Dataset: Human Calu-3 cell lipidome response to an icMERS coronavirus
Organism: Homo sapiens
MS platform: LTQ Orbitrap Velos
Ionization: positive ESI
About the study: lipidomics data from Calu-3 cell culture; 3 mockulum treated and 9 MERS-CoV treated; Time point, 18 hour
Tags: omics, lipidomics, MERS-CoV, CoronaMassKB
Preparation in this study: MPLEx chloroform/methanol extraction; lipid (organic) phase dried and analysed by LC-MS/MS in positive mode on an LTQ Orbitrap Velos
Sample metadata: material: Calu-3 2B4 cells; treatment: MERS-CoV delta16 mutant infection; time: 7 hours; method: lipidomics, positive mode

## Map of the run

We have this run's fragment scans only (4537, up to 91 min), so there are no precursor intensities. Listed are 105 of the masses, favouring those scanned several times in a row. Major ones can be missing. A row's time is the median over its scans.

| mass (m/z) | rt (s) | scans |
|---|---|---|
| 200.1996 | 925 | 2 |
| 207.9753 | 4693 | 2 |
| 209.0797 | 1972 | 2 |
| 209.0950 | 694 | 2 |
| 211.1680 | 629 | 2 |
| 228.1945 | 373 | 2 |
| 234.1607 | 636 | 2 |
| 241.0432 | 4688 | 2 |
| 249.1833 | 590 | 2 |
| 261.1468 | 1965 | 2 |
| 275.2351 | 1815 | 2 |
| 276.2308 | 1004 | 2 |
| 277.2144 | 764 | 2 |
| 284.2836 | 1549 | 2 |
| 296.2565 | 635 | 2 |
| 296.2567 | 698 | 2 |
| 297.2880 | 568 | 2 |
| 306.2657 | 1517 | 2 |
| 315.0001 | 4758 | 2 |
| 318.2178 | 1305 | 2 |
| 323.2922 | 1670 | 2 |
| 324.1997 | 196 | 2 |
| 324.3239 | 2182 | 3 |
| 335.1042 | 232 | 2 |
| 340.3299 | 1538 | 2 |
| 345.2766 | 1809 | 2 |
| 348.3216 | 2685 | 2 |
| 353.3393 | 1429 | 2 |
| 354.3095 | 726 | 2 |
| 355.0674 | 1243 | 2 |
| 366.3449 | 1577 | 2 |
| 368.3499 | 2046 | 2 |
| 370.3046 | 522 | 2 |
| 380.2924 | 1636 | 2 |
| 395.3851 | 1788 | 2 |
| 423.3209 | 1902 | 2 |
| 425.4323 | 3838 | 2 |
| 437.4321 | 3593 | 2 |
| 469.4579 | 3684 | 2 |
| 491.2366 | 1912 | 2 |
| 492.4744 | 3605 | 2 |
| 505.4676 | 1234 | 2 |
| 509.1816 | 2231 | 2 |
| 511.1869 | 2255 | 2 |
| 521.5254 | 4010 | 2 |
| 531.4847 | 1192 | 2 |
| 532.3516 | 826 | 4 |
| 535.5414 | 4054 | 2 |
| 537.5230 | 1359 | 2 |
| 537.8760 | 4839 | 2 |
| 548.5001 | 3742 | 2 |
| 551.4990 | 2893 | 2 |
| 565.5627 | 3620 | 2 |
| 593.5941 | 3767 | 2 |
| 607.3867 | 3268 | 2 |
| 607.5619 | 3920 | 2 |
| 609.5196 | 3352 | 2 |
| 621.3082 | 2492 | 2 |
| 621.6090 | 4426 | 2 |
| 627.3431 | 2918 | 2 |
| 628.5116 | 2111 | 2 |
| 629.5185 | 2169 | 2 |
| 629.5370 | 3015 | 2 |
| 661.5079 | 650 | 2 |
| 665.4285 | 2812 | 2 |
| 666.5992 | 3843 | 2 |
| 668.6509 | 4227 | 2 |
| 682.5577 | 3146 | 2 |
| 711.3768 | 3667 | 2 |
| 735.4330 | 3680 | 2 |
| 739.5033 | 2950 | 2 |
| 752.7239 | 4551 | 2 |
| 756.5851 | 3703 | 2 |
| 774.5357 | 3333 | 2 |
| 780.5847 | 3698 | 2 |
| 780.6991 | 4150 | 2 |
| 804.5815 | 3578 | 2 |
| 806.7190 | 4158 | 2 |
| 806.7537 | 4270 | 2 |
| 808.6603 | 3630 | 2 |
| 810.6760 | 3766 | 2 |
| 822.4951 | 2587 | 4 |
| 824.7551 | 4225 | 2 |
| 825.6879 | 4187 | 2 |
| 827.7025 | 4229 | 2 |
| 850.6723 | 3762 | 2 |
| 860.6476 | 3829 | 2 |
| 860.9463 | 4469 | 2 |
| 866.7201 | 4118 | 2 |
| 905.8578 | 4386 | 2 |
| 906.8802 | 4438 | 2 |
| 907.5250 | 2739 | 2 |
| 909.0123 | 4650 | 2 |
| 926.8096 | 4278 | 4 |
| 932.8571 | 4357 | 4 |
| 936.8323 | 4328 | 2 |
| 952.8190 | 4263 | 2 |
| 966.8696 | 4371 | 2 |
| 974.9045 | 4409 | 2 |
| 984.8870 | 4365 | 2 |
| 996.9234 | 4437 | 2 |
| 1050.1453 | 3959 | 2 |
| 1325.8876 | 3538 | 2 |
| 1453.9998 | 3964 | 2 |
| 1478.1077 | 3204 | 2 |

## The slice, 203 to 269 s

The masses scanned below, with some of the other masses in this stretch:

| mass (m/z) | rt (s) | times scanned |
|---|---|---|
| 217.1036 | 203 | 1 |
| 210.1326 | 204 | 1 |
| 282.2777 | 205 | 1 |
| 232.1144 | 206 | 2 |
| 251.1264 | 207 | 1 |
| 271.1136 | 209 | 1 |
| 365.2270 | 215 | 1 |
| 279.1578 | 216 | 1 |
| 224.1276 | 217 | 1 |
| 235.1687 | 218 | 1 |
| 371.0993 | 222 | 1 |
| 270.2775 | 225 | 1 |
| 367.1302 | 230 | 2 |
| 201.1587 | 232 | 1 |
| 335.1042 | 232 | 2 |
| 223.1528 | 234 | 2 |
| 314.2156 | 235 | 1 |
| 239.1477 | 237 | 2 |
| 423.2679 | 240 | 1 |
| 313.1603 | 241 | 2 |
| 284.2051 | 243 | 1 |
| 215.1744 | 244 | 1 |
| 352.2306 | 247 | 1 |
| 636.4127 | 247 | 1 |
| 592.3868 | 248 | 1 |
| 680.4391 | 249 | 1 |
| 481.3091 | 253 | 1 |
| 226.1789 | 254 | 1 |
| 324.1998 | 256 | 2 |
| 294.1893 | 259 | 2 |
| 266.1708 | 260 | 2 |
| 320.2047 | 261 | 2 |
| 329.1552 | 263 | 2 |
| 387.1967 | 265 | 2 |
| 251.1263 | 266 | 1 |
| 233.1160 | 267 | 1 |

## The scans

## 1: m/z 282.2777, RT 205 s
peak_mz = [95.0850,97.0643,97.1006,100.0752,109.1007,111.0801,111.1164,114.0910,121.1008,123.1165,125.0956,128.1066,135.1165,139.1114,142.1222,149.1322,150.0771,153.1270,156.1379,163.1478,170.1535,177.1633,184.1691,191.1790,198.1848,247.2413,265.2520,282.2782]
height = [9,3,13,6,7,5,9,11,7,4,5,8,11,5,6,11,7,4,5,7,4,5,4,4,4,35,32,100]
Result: Tentatively the lipid FA 18:1 amide (C18H35NO, [M+H]+).
Peak formulas, by exact mass: m/z 95.0850 C7H11+ (loss of C11H25NO); m/z 97.0643 C6H9O+ (loss of C12H27N); m/z 97.1006 C7H13+ (loss of C11H23NO); m/z 100.0752 C5H10NO+ (loss of C13H26); m/z 109.1007 C8H13+ (loss of C10H23NO); m/z 111.0801 C7H11O+ (loss of C11H25N); m/z 111.1164 C8H15+ (loss of C10H21NO); m/z 114.0910 C6H12NO+ (loss of C12H24); m/z 121.1008 C9H13+; m/z 123.1165 C9H15+ (loss of C9H21NO); m/z 125.0956 C8H13O+ (loss of C10H23N); m/z 128.1066 C7H14NO+ (loss of C11H22); m/z 135.1165 C10H15+; m/z 139.1114 C9H15O+ (loss of C9H21N); m/z 142.1222 C8H16NO+ (loss of C10H20); m/z 149.1322 C11H17+; m/z 153.1270 C10H17O+ (loss of C8H19N); m/z 156.1379 C9H18NO+ (loss of C9H18); m/z 170.1535 C10H20NO+ (loss of C8H16); m/z 184.1691 C11H22NO+ (loss of C7H14); m/z 198.1848 C12H24NO+ (loss of C6H12); m/z 247.2413 C18H31+ (loss of H2O + NH3); m/z 265.2520 C18H33O+ (loss of NH3); m/z 282.2782 precursor

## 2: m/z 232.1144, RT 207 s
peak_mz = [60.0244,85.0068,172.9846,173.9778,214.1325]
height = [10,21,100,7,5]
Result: Ion formula C8H19NNaO5+; adduct and structure open. Another ion of the same compound would help confirm this. Much of the strong signal is not assigned to this ion.

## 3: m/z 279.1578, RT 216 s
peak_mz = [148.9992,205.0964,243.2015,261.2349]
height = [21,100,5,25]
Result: Best ion formula, uncertain: C16H23O4+. A better scan would help confirm this. Much of the strong signal is not assigned to this ion.

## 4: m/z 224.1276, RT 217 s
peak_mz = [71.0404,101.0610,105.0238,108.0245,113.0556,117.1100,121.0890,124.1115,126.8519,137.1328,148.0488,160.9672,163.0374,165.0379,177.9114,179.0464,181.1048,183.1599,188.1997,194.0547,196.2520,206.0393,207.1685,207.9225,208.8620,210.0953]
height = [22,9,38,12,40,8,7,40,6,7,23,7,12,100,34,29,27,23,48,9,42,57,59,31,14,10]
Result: Best ion formula, uncertain: C12H18NO3+. A better scan would help confirm this. Much of the strong signal is not assigned to this ion.

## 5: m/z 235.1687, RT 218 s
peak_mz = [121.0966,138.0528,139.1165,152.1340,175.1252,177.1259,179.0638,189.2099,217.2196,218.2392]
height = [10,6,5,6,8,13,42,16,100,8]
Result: Best ion formula, uncertain: C15H23O2+. A better scan would help confirm this. Much of the strong signal is not assigned to this ion.

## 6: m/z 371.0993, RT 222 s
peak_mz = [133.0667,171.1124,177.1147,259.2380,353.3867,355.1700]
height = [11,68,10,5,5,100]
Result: Likely siloxane background ion. A better scan would help confirm this.

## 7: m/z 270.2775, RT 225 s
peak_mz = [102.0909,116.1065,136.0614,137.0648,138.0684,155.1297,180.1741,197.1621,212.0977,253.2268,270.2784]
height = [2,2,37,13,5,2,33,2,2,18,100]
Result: Best ion formula, uncertain: C17H36NO+. The call may need more than this one scan.

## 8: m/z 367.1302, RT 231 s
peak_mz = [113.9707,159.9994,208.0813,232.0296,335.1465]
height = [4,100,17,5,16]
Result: Ion formula C17H23N2O5S+; adduct and structure open. A better scan would help confirm this. Much of the strong signal is not assigned to this ion.

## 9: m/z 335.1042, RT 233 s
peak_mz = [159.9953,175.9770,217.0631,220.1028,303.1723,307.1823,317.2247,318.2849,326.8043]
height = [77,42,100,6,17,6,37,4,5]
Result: Best ion formula, uncertain: C16H19N2O4S+. Much of the strong signal is not assigned to this ion.

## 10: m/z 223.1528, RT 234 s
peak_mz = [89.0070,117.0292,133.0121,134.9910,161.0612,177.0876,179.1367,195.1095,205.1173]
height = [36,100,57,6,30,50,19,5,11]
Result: Ion formula C10H23O5+; adduct and structure open. A better scan would help confirm this. Much of the strong signal is not assigned to this ion.

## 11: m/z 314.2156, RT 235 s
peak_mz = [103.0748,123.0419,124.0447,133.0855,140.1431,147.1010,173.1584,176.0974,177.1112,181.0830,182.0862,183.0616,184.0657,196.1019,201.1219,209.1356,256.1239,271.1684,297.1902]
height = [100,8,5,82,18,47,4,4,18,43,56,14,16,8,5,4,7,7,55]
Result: [M+NH4]+ of C13H28O7; best candidate, uncertain: hexaethylene glycol monomethyl ether, COCCOCCOCCOCCOCCOCCO. A better scan would help confirm this.
Peak formulas, by exact mass: m/z 103.0748 C5H11O2+; m/z 133.0855 C6H13O3+; m/z 147.1010 C7H15O3+; m/z 297.1902 C13H29O7+ (loss of NH3)
Possible structures for C13H28O7 [M+NH4]+ (probability): hexaethylene glycol monomethyl ether, COCCOCCOCCOCCOCCOCCO: 0.62; other: 0.38

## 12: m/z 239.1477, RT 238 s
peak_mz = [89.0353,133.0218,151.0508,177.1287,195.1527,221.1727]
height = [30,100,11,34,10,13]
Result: Ion formula C10H23O6+; adduct and structure open. A better scan would help confirm this. Much of the strong signal is not assigned to this ion.

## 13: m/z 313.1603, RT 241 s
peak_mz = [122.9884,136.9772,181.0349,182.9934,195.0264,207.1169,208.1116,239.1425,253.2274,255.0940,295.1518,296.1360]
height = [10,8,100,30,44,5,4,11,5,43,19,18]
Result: Best ion formula, uncertain: C14H26NaO6+. A better scan would help confirm this. Much of the strong signal is not assigned to this ion.

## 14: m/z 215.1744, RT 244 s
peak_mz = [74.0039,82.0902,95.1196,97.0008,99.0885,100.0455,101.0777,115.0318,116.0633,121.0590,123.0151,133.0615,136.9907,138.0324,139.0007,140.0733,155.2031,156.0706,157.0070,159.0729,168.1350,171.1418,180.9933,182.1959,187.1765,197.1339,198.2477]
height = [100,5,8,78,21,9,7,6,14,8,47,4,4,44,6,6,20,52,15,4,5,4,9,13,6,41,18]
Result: Best ion formula, uncertain: C11H23N2O2+. A better scan would help confirm this. Much of the strong signal is not assigned to this ion.

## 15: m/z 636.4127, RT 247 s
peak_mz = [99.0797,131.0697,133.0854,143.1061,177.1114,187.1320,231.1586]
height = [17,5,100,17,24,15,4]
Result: Best ion formula, uncertain: C28H62NO14+.
Peak formulas, by exact mass: m/z 99.0797 C6H11O+; m/z 131.0697 C6H11O3+; m/z 133.0854 C6H13O3+; m/z 143.1061 C8H15O2+; m/z 177.1114 C8H17O4+; m/z 187.1320 C10H19O3+; m/z 231.1586 C12H23O4+
Possible structures for C28H58O14 [M+NH4]+ (probability): OCCOCCOCCOCCOCCOCCOCCCCOCCOCCOCCOCCOCCOCCO (in silico): 0.08; OCCOCCOCCOCCOCCOCCCCOCCOCCOCCOCCOCCOCCOCCO (in silico): 0.03; other: 0.89

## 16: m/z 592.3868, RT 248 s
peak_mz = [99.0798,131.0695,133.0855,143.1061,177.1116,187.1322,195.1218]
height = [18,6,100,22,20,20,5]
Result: Best ion formula, uncertain: C26H58NO13+.
Peak formulas, by exact mass: m/z 99.0798 C6H11O+; m/z 131.0695 C6H11O3+; m/z 133.0855 C6H13O3+; m/z 143.1061 C8H15O2+; m/z 177.1116 C8H17O4+; m/z 187.1322 C10H19O3+; m/z 195.1218 C8H19O5+
Possible structures for C26H54O13 [M+NH4]+ (probability): OCCOCCOCCOCCOCCOCCCCOCCOCCOCCOCCOCCOCCO: 0.13; other: 0.87

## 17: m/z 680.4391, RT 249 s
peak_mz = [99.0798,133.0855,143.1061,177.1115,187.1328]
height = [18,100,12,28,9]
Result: Best ion formula, uncertain: C30H66NO15+.
Peak formulas, by exact mass: m/z 99.0798 C6H11O+; m/z 133.0855 C6H13O3+; m/z 143.1061 C8H15O2+; m/z 177.1115 C8H17O4+; m/z 187.1328 C10H19O3+

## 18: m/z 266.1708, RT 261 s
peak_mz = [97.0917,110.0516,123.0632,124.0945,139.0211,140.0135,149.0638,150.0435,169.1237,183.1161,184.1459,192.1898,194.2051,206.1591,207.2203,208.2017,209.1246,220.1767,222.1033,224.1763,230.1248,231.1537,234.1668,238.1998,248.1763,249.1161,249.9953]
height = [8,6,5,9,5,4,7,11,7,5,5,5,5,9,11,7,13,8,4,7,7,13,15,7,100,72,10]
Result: Best ion formula, uncertain: C13H25NNaO3+. Another ion of the same compound would help confirm this. Much of the strong signal is not assigned to this ion.

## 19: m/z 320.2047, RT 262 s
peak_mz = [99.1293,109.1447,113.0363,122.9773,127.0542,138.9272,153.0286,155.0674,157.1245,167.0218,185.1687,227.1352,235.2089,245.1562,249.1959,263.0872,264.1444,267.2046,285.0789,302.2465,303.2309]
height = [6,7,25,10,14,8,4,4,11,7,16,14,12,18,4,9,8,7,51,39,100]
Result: Best ion formula, uncertain: C15H30NO6+. A better scan would help confirm this. Much of the strong signal is not assigned to this ion.

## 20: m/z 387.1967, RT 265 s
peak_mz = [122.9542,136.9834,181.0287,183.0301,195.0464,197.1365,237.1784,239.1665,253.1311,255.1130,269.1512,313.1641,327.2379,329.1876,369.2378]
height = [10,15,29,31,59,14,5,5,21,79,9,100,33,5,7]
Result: Best ion formula, uncertain: C17H32NaO8+. A better scan would help confirm this. Much of the strong signal is not assigned to this ion.

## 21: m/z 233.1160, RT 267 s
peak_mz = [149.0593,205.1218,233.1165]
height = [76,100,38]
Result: Tentatively 5-(4-ethoxyphenyl)-3-methyl-5-oxopentanoic acid, CCOc1ccc(C(=O)CC(C)CC(=O)O)cc1 or a related isomer (C14H18O4, [M+H-H2O]+). Class: Organooxygen compounds.
Peak formulas, by exact mass: m/z 149.0593 C9H9O2+ (loss of C5H8O); m/z 205.1218 C13H17O2+ (loss of CO); m/z 233.1165 precursor
Possible structures for C14H18O4 [M+H-H2O]+ (probability): 5-(4-ethoxyphenyl)-3-methyl-5-oxopentanoic acid, CCOc1ccc(C(=O)CC(C)CC(=O)O)cc1: 0.38; other: 0.62

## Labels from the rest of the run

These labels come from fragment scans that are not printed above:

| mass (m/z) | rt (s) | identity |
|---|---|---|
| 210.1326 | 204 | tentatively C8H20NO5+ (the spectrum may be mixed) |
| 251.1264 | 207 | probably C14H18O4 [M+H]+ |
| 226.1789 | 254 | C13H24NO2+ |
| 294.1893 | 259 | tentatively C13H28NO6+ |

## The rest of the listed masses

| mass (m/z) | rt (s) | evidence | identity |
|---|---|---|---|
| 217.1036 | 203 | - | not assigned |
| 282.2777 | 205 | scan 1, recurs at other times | tentatively FA 18:1 amide, C18H35NO [M+H]+, usually a lab contaminant (perhaps background, or a peak's tail) |
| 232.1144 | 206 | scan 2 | probably C8H19NNaO5+ (the spectrum may be mixed) |
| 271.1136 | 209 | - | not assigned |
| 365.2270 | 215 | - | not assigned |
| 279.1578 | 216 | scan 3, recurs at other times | tentatively C16H23O4+ (the spectrum may be mixed) (perhaps background, or a peak's tail) |
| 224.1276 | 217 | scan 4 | tentatively C12H18NO3+ (the spectrum may be mixed) |
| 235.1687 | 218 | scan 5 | tentatively C15H23O2+ (the spectrum may be mixed) |
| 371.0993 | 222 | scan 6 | probably a siloxane background ion |
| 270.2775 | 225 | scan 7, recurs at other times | tentatively C17H36NO+ (perhaps background, or a peak's tail) |
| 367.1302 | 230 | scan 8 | probably C17H23N2O5S+ (the spectrum may be mixed) |
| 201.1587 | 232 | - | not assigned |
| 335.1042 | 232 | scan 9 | tentatively C16H19N2O4S+ (the spectrum may be mixed) |
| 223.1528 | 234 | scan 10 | probably C10H23O5+ (the spectrum may be mixed) |
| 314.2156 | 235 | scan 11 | tentatively hexaethylene glycol monomethyl ether, C13H28O7 [M+NH4]+, usually a lab contaminant |
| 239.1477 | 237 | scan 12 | probably C10H23O6+ (the spectrum may be mixed) |
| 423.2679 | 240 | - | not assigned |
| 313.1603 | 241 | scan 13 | tentatively C14H26NaO6+ (the spectrum may be mixed) |
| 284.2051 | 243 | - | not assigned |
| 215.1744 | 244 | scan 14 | tentatively C11H23N2O2+ (the spectrum may be mixed) |
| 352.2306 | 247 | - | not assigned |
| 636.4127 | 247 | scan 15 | tentatively C28H62NO14+ |
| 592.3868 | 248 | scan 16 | tentatively C26H58NO13+ |
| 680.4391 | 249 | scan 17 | tentatively C30H66NO15+ |
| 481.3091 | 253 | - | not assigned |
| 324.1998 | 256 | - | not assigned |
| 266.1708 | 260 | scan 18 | tentatively C13H25NNaO3+ (the spectrum may be mixed) |
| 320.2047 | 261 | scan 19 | tentatively C15H30NO6+ (the spectrum may be mixed) |
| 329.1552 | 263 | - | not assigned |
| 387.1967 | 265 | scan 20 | tentatively C17H32NaO8+ (the spectrum may be mixed) |
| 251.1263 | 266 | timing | probably [M+H]+ of the molecule that gives 233.1160 (C14H18O4) |
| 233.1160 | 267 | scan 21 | tentatively 5-(4-ethoxyphenyl)-3-methyl-5-oxopentanoic acid or an isomer, C14H18O4 [M+H-H2O]+ |

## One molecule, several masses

- At 267 s, 2 masses probably come from one molecule, tentatively 5-(4-ethoxyphenyl)-3-methyl-5-oxopentanoic acid or an isomer (C14H18O4): 233.1160 [M+H-H2O]+ and 251.1263 [M+H]+.